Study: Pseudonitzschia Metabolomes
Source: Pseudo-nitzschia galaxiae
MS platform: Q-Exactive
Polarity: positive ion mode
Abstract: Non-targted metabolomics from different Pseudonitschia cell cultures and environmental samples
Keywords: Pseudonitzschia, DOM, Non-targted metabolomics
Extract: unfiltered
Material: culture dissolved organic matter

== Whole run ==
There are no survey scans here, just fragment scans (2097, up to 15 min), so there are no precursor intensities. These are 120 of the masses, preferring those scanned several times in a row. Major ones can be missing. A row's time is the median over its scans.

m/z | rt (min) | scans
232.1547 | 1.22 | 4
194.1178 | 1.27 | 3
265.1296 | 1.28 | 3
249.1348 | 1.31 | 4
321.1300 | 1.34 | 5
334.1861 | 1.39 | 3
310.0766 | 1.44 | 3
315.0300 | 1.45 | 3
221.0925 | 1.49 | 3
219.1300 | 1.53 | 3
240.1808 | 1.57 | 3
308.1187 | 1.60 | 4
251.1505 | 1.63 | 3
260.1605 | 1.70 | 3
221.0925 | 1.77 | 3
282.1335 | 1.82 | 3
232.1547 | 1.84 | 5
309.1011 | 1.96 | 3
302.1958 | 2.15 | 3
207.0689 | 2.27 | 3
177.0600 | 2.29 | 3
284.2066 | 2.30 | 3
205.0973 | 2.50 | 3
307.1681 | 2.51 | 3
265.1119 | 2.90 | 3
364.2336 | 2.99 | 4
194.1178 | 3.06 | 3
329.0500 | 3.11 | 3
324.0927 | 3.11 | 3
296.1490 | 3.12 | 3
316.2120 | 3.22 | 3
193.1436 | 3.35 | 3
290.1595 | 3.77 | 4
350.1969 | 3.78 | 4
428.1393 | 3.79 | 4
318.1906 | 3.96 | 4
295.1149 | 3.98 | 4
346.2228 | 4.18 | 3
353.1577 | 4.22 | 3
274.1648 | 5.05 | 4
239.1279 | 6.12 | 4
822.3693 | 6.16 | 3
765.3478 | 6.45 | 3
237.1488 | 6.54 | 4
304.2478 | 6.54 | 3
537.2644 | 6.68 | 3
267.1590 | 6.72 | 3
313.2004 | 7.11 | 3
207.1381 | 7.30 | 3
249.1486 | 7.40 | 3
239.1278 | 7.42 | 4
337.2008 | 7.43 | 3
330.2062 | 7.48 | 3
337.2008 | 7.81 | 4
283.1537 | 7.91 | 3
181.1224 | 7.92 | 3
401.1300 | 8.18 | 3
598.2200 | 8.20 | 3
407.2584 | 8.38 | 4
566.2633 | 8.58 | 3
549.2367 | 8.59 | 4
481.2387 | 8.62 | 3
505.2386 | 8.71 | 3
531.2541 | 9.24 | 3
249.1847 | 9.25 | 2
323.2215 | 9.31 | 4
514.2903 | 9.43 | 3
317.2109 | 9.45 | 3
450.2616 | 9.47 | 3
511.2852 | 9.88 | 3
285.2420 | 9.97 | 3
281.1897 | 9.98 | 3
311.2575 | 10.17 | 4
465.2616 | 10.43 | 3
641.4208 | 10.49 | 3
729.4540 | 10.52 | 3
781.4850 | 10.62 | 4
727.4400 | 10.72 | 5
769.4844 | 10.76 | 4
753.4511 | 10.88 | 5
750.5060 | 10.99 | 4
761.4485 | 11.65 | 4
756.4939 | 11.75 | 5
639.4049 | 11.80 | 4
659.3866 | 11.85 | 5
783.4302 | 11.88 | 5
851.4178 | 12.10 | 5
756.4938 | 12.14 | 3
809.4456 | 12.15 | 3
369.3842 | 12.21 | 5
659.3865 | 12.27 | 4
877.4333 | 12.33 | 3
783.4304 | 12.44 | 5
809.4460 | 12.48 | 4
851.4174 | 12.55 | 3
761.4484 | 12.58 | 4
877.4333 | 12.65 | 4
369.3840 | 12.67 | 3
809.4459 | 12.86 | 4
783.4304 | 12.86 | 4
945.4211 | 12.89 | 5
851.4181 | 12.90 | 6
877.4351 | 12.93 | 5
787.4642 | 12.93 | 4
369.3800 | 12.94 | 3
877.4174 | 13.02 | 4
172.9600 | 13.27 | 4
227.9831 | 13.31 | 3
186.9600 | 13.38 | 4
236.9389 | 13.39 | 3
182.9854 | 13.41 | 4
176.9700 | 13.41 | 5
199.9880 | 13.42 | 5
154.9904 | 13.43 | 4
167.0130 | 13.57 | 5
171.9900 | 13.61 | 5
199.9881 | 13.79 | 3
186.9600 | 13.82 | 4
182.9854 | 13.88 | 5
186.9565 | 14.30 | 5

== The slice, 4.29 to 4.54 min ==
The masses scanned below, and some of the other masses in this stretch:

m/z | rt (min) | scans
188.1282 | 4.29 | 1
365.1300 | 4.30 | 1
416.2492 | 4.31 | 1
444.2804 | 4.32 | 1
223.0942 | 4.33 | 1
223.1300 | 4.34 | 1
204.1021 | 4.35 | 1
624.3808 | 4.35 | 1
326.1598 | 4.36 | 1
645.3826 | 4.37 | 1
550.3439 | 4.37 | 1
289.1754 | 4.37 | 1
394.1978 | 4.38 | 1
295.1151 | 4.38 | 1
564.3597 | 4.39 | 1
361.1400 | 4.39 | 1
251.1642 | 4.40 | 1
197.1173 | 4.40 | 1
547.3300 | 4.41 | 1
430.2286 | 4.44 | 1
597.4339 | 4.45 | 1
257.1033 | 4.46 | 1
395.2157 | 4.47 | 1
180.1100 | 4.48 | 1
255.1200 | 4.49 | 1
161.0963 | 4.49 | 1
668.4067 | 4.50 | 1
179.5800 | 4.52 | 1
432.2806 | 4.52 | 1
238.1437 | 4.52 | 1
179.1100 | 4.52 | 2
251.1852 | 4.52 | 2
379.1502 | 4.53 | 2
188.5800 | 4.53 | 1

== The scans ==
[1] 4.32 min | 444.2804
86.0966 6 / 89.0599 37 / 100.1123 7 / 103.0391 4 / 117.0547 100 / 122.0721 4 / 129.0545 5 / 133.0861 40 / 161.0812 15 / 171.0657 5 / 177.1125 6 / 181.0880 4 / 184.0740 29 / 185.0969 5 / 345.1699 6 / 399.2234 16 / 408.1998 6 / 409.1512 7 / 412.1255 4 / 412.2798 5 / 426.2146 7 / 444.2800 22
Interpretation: Likely formula C19H38O10 ([M+NH4]+, ion C19H42NO10+). Confidence 0.90.
Peak assignments: 89.0599: C4H9O2+; 103.0391: C4H7O3+; 117.0547: C5H9O3+; 129.0545: C6H9O3+; 133.0861: C6H13O3+; 161.0812: C7H13O4+; 171.0657: C8H11O4+; 177.1125: C8H17O4+; 185.0969: C13H13O+; 399.2234: C17H35O10+ (loss of C2H7N); 444.2800: C19H42NO10+ (precursor)

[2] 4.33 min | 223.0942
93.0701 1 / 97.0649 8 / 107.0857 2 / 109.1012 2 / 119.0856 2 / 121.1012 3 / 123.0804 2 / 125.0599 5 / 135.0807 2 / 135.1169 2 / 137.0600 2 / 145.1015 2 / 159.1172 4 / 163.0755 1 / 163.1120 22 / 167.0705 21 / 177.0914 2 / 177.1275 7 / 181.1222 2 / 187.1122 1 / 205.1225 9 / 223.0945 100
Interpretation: Likely formula C10H16O4 ([M+Na]+, ion C10H16NaO4+). Confidence 0.76.
Peak assignments: 93.0701: C7H9+ (loss of C3H7NaO4); 97.0649: C6H9O+ (loss of C4H7NaO3); 107.0857: C8H11+ (loss of C2H5NaO4); 109.1012: C8H13+ (loss of C2H3NaO4); 119.0856: C9H11+; 121.1012: C9H13+ (loss of CH3NaO4); 123.0804: C8H11O+ (loss of C2H5NaO3); 125.0599: C7H9O2+ (loss of C3H7NaO2); 135.0807: C9H11O+; 137.0600: C8H9O2+; 163.0755: C10H11O2+; 167.0705: C9H11O3+; 223.0945: C10H16NaO4+ (precursor)

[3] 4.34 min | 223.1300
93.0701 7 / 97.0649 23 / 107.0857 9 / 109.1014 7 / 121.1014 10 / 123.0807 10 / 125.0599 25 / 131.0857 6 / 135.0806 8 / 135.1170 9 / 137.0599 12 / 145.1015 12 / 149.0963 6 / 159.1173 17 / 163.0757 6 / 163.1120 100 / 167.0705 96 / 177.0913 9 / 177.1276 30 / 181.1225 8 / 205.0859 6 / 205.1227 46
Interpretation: Ion formula C13H19O3+; adduct and structure open. Confidence 0.92.
Peak assignments: 93.0701: C7H9+ (loss of C6H10O3); 97.0649: C6H9O+ (loss of C7H10O2); 107.0857: C8H11+ (loss of C5H8O3); 109.1014: C8H13+ (loss of C5H6O3); 121.1014: C9H13+ (loss of C4H6O3); 123.0807: C8H11O+ (loss of C5H8O2); 125.0599: C7H9O2+ (loss of C6H10O); 131.0857: C10H11+ (loss of C3H8O3); 135.0806: C9H11O+ (loss of C4H8O2); 135.1170: C10H15+ (loss of C3H4O3); 137.0599: C8H9O2+ (loss of C5H10O); 145.1015: C11H13+ (loss of C2H6O3); 149.0963: C10H13O+ (loss of C3H6O2); 159.1173: C12H15+ (loss of CH2O2 + H2O); 163.0757: C10H11O2+ (loss of C3H8O); 163.1120: C11H15O+ (loss of C2H4O2); 167.0705: C9H11O3+ (loss of C4H8); 177.0913: C11H13O2+ (loss of C2H6O); 177.1276: C12H17O+ (loss of CH2O2); 181.1225: C11H17O2+ (loss of C2H2O); 205.1227: C13H17O2+ (loss of H2O)

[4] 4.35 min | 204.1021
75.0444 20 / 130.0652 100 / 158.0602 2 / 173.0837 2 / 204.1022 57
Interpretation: Ion formula C12H14NO2+; adduct and structure open. Confidence 0.99.
Peak assignments: 75.0444: C3H7O2+ (loss of C9H7N); 130.0652: C9H8N+ (loss of C3H6O2); 204.1022: C12H14NO2+ (precursor)

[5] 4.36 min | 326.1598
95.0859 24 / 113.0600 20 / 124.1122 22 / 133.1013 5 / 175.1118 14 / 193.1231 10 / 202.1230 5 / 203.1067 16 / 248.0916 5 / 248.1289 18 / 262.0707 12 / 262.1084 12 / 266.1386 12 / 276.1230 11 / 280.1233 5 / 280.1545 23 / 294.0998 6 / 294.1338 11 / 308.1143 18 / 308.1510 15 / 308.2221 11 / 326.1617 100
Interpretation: Likely formula C16H23NO6 ([M+H]+, ion C16H24NO6+). Confidence 0.84. Class: Carboxylic acids and derivatives.
Peak assignments: 95.0859: C7H11+; 113.0600: C6H9O2+; 124.1122: C8H14N+; 133.1013: C10H13+ (loss of C6H11NO6); 175.1118: C12H15O+ (loss of C4H9NO5); 193.1231: C12H17O2+ (loss of C4H7NO4); 202.1230: C13H16NO+ (loss of C3H8O5); 203.1067: C13H15O2+ (loss of C3H9NO4); 248.0916: C13H14NO4+; 248.1289: C14H18NO3+ (loss of C2H6O3); 262.1084: C14H16NO4+; 266.1386: C14H20NO4+ (loss of C2H4O2); 276.1230: C15H18NO4+; 280.1545: C15H22NO4+ (loss of CH2O2); 294.1338: C15H20NO5+ (loss of CH4O); 326.1617: C16H24NO6+ (precursor)

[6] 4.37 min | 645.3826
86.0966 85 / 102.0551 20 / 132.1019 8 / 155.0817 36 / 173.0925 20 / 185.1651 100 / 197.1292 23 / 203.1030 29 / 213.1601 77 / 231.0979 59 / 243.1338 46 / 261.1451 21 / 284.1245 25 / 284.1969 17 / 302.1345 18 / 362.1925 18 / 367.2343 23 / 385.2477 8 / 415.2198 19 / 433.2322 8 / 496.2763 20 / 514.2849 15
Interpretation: Likely formula C29H52N6O10 ([M+H]+, ion C29H53N6O10+). Confidence 0.99. Class: Carboxylic acids and derivatives.
Peak assignments: 86.0966: C5H12N+; 102.0551: C4H8NO2+; 132.1019: C6H14NO2+; 155.0817: C7H11N2O2+; 173.0925: C7H13N2O3+; 185.1651: C10H21N2O+; 197.1292: C10H17N2O2+; 203.1030: C8H15N2O4+; 213.1601: C11H21N2O2+; 231.0979: C9H15N2O5+; 243.1338: C11H19N2O4+; 261.1451: C11H21N2O5+; 284.1245: C12H18N3O5+; 284.1969: C14H26N3O3+; 302.1345: C12H20N3O6+; 362.1925: C15H28N3O7+; 367.2343: C18H31N4O4+; 415.2198: C18H31N4O7+; 496.2763: C23H38N5O7+ (loss of C6H15NO3)

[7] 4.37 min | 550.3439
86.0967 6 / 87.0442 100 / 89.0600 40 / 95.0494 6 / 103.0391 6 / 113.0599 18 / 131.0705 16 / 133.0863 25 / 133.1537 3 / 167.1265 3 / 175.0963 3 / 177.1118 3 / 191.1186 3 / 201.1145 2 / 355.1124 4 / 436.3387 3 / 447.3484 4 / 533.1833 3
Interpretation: Likely formula C23H48O13 ([M+NH4]+, ion C23H52NO13+). Confidence 0.84.
Peak assignments: 87.0442: C4H7O2+; 89.0600: C4H9O2+; 95.0494: C6H7O+; 103.0391: C4H7O3+; 113.0599: C6H9O2+; 131.0705: C6H11O3+; 133.0863: C6H13O3+

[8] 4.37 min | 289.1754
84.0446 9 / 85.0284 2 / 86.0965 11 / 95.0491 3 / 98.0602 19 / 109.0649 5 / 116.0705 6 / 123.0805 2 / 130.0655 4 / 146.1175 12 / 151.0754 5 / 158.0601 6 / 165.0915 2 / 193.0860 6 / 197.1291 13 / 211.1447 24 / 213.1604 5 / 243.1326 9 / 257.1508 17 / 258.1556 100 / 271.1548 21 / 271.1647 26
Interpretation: Best ion formula, uncertain: C13H25N2O5+. A better scan would help confirm this. Confidence 0.66.
Peak assignments: 84.0446: C4H6NO+; 86.0965: C5H12N+; 98.0602: C5H8NO+ (loss of C8H17NO4); 109.0649: C7H9O+ (loss of C6H16N2O4); 116.0705: C5H10NO2+ (loss of C8H15NO3); 130.0655: C9H8N+; 146.1175: C7H16NO2+ (loss of C6H9NO3); 151.0754: C9H11O2+; 158.0601: C10H8NO+; 193.0860: C11H13O3+; 197.1291: C10H17N2O2+ (loss of C3H8O3); 211.1447: C11H19N2O2+ (loss of C2H6O3); 213.1604: C11H21N2O2+ (loss of C2H4O3); 257.1508: C12H21N2O4+ (loss of CH4O); 271.1647: C13H23N2O4+ (loss of H2O)

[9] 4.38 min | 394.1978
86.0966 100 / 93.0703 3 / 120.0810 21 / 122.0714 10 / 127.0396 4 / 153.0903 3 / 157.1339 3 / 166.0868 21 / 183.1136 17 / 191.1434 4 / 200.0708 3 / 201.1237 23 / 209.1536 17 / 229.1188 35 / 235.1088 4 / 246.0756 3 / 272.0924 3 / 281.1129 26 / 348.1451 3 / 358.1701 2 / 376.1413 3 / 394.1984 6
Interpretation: Likely formula C19H27N3O6 ([M+H]+, ion C19H28N3O6+). Confidence 0.97.
Peak assignments: 86.0966: C5H12N+; 120.0810: C8H10N+; 122.0714: C6H8N3+; 166.0868: C9H12NO2+; 183.1136: C9H15N2O2+; 201.1237: C9H17N2O3+ (loss of C10H11NO3); 209.1536: C13H21O2+ (loss of C6H7N3O4); 229.1188: C10H17N2O4+ (loss of C9H11NO2); 281.1129: C13H17N2O5+ (loss of C6H11NO); 394.1984: C19H28N3O6+ (precursor)

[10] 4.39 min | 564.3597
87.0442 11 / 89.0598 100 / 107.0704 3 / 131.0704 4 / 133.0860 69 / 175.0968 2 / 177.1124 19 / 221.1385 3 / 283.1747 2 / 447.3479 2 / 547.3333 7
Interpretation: Putatively dodecaethylene glycol (C24H50O13, [M+NH4]+): OCCOCCOCCOCCOCCOCCOCCOCCOCCOCCOCCOCCO.
Peak assignments: 87.0442: C4H7O2+; 89.0598: C4H9O2+ from *CCOCCO; 131.0704: C6H11O3+; 133.0860: C6H13O3+ from *CCOCCOCCO; 175.0968: C8H15O4+; 177.1124: C8H17O4+ from *CCOCCOCCOCCO; 221.1385: C10H21O5+ from *CCOCCOCCOCCOCCO; 547.3333: C24H51O13+ (loss of NH3)

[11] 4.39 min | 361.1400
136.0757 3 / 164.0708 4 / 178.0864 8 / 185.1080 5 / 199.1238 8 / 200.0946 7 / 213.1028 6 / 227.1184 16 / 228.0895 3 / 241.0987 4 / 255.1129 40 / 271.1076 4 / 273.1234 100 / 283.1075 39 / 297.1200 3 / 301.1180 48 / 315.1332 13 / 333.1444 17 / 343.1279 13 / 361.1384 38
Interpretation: Likely formula C18H20N2O6 ([M+H]+, ion C18H21N2O6+). Confidence 0.97.
Peak assignments: 164.0708: C9H10NO2+ (loss of C9H11NO4); 178.0864: C10H12NO2+ (loss of C8H9NO4); 185.1080: C12H13N2+ (loss of C6H8O6); 199.1238: C13H15N2+ (loss of C5H6O6); 213.1028: C13H13N2O+ (loss of C5H8O5); 227.1184: C14H15N2O+ (loss of C4H6O5); 255.1129: C15H15N2O2+ (loss of C3H6O4); 273.1234: C15H17N2O3+ (loss of C3H4O3); 283.1075: C16H15N2O3+ (loss of C2H6O3); 301.1180: C16H17N2O4+ (loss of C2H4O2); 315.1332: C17H19N2O4+ (loss of CH2O2); 333.1444: C17H21N2O5+ (loss of CO); 361.1384: C18H21N2O6+ (precursor)
Ranked candidates for C18H20N2O6 [M+H]+: CC1=C(CCC(=O)O)C(=Cc2[nH]c(C=O)c(C)c2CCC(=O)O)NC1=O (in silico): 0.09; Cc1c(-c2[nH]c(C=O)c(CCC(=O)O)c2C)[nH]c(C=O)c1CCC(=O)O (in silico): 0.03; Cc1c(C=O)[nH]c(-c2[nH]c(C=O)c(C)c2CCC(=O)O)c1CCC(=O)O (in silico): 0.03; something else: 0.85

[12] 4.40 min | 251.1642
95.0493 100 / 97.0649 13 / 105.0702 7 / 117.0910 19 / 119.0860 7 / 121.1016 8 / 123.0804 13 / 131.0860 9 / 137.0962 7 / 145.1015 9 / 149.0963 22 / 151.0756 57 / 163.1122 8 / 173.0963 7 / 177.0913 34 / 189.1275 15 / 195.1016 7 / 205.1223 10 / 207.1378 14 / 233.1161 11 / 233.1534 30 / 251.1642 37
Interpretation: Ion formula C15H23O3+; adduct and structure open. Confidence 1.00.
Peak assignments: 95.0493: C6H7O+ (loss of C9H16O2); 97.0649: C6H9O+ (loss of C9H14O2); 105.0702: C8H9+ (loss of C7H14O3); 117.0910: C6H13O2+ (loss of C9H10O); 119.0860: C9H11+ (loss of C6H12O3); 121.1016: C9H13+ (loss of C6H10O3); 123.0804: C8H11O+ (loss of C7H12O2); 131.0860: C10H11+ (loss of C5H12O3); 137.0962: C9H13O+ (loss of C6H10O2); 145.1015: C11H13+ (loss of C4H10O3); 149.0963: C10H13O+ (loss of C5H10O2); 151.0756: C9H11O2+ (loss of C6H12O); 163.1122: C11H15O+ (loss of C4H8O2); 173.0963: C12H13O+; 177.0913: C11H13O2+ (loss of C4H10O); 189.1275: C13H17O+ (loss of C2H6O2); 195.1016: C11H15O3+ (loss of C4H8); 205.1223: C13H17O2+ (loss of C2H6O); 207.1378: C13H19O2+ (loss of C2H4O); 233.1534: C15H21O2+ (loss of H2O); 251.1642: C15H23O3+ (precursor)

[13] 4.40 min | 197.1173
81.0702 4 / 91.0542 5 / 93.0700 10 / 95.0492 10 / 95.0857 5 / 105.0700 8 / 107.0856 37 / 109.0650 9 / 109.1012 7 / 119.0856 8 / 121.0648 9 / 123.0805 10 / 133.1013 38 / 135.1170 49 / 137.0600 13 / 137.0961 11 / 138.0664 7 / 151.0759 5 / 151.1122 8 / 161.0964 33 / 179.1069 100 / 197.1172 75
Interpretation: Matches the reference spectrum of Loliolide. Formula C11H16O3, ion [M+H]+, structure CC1(C)CC(O)CC2(C)OC(=O)C=C12.
Peak assignments: 81.0702: C6H9+ (loss of C5H8O3); 91.0542: C7H7+ (loss of C4H10O3); 93.0700: C7H9+ (loss of C4H8O3); 95.0492: C6H7O+ (loss of C5H10O2); 95.0857: C7H11+ (loss of C4H6O3); 105.0700: C8H9+ (loss of C3H8O3); 107.0856: C8H11+ (loss of C3H6O3); 109.0650: C7H9O+ (loss of C4H8O2); 109.1012: C8H13+ (loss of C3H4O3); 119.0856: C9H11+ (loss of C2H6O3); 121.0648: C8H9O+ (loss of C3H8O2); 123.0805: C8H11O+ (loss of C3H6O2); 133.1013: C10H13+ (loss of CH2O2 + H2O); 135.1170: C10H15+ (loss of CH2O3); 137.0600: C8H9O2+ (loss of C3H8O); 137.0961: C9H13O+ (loss of C2H4O2); 151.0759: C9H11O2+ (loss of C2H6O); 151.1122: C10H15O+ (loss of CH2O2); 161.0964: C11H13O+ (loss of 2 H2O); 179.1069: C11H15O2+ (loss of H2O); 197.1172: C11H17O3+ (precursor)

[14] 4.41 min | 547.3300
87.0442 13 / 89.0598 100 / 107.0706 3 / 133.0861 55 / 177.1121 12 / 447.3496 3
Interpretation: [M+H]+ of C24H50O13, probably dodecaethylene glycol, OCCOCCOCCOCCOCCOCCOCCOCCOCCOCCOCCOCCO. Confidence 0.84. Class: Organooxygen compounds.
Peak assignments: 87.0442: C4H7O2+; 89.0598: C4H9O2+ from *CCOCCO; 133.0861: C6H13O3+ from *CCOCCOCCO; 177.1121: C8H17O4+ from *CCOCCOCCOCCO
Ranked candidates for C24H50O13 [M+H]+: dodecaethylene glycol, OCCOCCOCCOCCOCCOCCOCCOCCOCCOCCOCCOCCO: 0.84; something else: 0.16

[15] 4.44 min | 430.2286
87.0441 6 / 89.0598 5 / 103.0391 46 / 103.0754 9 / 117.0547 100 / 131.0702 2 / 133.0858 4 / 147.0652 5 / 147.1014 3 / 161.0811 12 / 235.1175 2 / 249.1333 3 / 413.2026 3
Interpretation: [M+NH4]+ of C17H32O11, probably COC(=O)COCCOCCOCCOCCOCCOCCOCC(=O)O. Confidence 0.74.
Peak assignments: 87.0441: C4H7O2+; 89.0598: C4H9O2+; 103.0391: C4H7O3+; 103.0754: C5H11O2+; 117.0547: C5H9O3+ from *CCOCC(=O)OC; 133.0858: C6H13O3+; 147.0652: C6H11O4+; 161.0811: C7H13O4+ from *CCOCCOCC(=O)OC
Ranked candidates for C17H32O11 [M+NH4]+: COC(=O)COCCOCCOCCOCCOCCOCCOCC(=O)O: 0.74; something else: 0.26

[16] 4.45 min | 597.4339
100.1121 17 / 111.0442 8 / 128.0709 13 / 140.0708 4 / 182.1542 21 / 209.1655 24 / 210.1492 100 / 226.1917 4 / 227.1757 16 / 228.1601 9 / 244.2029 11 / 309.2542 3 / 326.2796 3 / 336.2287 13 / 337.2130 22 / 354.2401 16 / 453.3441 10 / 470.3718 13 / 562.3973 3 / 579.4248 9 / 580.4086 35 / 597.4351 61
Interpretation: Likely formula C30H56N6O6 ([M+H]+, ion C30H57N6O6+). Confidence 0.95.
Peak assignments: 100.1121: C6H14N+; 111.0442: C6H7O2+; 128.0709: C6H10NO2+; 182.1542: C11H20NO+; 209.1655: C12H21N2O+; 210.1492: C12H20NO2+; 227.1757: C12H23N2O2+; 228.1601: C12H22NO3+; 244.2029: C12H26N3O2+; 336.2287: C18H30N3O3+; 337.2130: C18H29N2O4+; 453.3441: C24H45N4O4+ (loss of C6H12N2O2); 579.4248: C30H55N6O5+ (loss of H2O); 580.4086: C30H54N5O6+ (loss of NH3); 597.4351: C30H57N6O6+ (precursor)
Ranked candidates for C30H56N6O6 [M+H]+: NC(=O)CCCCC(=O)NCCCCCCNC(=O)CCCCC(=O)NCCCCCCNC(=O)CCCCC(N)=O (in silico): 0.14; something else: 0.86

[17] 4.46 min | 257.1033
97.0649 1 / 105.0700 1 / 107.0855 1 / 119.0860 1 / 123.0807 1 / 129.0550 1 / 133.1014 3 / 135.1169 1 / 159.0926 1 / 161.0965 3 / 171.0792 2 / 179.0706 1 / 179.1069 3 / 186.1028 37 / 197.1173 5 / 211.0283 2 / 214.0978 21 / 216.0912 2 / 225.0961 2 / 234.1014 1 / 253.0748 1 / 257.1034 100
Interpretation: [M+H]+ of C13H12N4O2, probably Lumiflavin, Cc1cc2nc3c(O)nc(=O)nc-3n(C)c2cc1C. Confidence 0.78.
Peak assignments: 133.1014: C10H13+ (loss of C3N4O2); 161.0965: C11H13O+ (loss of C2N4O); 186.1028: C11H12N3+ (loss of C2HNO2); 214.0978: C12H12N3O+ (loss of HNCO); 257.1034: C13H13N4O2+ (precursor)
Ranked candidates for C13H12N4O2 [M+H]+: Lumiflavin, Cc1cc2nc3c(O)nc(=O)nc-3n(C)c2cc1C: 0.78; something else: 0.22

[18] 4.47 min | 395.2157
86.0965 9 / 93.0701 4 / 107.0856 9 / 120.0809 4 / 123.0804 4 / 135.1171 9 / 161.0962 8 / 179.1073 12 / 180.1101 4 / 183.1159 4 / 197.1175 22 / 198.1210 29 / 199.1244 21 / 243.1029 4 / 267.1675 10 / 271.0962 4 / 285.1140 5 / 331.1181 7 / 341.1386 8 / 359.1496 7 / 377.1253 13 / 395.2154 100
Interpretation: Ion formula C18H32N2NaO6+; adduct and structure open. This ion alone may not settle the call.

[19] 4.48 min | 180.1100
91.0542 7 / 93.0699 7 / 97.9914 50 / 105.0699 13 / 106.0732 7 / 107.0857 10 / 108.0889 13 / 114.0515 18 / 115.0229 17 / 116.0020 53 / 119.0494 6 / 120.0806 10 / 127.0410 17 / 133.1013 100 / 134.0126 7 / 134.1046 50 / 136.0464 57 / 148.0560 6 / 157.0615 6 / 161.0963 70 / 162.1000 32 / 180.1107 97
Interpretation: Ion formula C11H15O2+; adduct and structure open. The selected precursor is its M+1 isotope peak.

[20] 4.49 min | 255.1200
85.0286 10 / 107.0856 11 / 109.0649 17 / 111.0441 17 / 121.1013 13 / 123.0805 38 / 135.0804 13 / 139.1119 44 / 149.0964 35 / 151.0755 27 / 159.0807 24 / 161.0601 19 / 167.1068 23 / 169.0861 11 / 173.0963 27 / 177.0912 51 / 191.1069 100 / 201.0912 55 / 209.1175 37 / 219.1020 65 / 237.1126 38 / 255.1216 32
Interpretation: Low-mass fragments fit 139.1119 C9H15O+, 85.0286 C4H5O2+.

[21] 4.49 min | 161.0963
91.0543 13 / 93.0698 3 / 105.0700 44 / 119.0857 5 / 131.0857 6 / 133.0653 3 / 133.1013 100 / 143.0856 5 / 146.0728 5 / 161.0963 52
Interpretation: Ion formula C11H13O+; adduct and structure open. Possibly formed in the source. Confidence 1.00.
Peak assignments: 91.0543: C7H7+ (loss of C4H6O); 105.0700: C8H9+ (loss of C3H4O); 119.0857: C9H11+ (loss of C2H2O); 131.0857: C10H11+ (loss of CH2O); 133.1013: C10H13+ (loss of CO); 143.0856: C11H11+ (loss of H2O); 161.0963: C11H13O+ (precursor)

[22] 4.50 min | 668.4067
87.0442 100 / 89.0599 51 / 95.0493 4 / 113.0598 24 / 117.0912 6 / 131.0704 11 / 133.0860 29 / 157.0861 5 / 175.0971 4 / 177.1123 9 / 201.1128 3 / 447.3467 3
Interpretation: Low-mass fragments fit 133.0860 C6H13O3+, 131.0704 C6H11O3+, 117.0912 C6H13O2+, 113.0598 C6H9O2+, 89.0599 C4H9O2+, 87.0442 C4H7O2+. Possible markers: 133.0860 (polyethylene glycol unit), 89.0599 (polyethylene glycol unit).

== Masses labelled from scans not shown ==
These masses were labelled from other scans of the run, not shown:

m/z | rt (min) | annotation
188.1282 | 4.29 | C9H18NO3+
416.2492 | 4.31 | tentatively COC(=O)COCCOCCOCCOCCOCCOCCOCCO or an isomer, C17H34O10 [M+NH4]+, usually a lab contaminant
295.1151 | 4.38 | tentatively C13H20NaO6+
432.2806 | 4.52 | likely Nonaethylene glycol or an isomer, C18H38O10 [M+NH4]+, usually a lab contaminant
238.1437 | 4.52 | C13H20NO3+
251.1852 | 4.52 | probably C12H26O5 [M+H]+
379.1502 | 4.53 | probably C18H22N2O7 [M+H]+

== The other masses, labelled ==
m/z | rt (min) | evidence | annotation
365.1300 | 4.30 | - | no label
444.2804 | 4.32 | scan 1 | probably C19H38O10 [M+NH4]+
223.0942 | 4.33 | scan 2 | probably C10H16O4 [M+Na]+
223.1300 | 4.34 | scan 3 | C13H19O3+
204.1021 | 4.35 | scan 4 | C12H14NO2+
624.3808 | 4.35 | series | probably an ethoxylated polymer, one of a series with steps of C2H4O
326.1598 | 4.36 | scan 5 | probably C16H23NO6 [M+H]+
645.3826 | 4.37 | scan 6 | probably C29H52N6O10 [M+H]+
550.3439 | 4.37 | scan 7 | probably C23H48O13 [M+NH4]+
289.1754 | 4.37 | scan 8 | tentatively C13H25N2O5+
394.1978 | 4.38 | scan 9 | probably C19H27N3O6 [M+H]+
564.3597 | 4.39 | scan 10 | putatively dodecaethylene glycol, C24H50O13 [M+NH4]+, usually a lab contaminant
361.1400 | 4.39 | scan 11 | probably C18H20N2O6 [M+H]+
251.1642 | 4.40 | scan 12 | C15H23O3+
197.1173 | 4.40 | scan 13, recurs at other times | putatively Loliolide, C11H16O3 [M+H]+ (perhaps background, or a peak's tail)
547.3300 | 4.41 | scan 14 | likely dodecaethylene glycol, C24H50O13 [M+H]+, usually a lab contaminant
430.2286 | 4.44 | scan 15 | likely COC(=O)COCCOCCOCCOCCOCCOCCOCC(=O)O, C17H32O11 [M+NH4]+, usually a lab contaminant
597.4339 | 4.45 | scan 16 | probably C30H56N6O6 [M+H]+
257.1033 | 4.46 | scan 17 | likely Lumiflavin, C13H12N4O2 [M+H]+
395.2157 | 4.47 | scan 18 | probably C18H32N2NaO6+
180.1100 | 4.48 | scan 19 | perhaps an isotope peak of C11H15O2+
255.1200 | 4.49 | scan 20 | no label
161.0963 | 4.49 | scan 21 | C11H13O+
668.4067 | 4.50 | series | probably an ethoxylated polymer, one of a series with steps of C2H4O
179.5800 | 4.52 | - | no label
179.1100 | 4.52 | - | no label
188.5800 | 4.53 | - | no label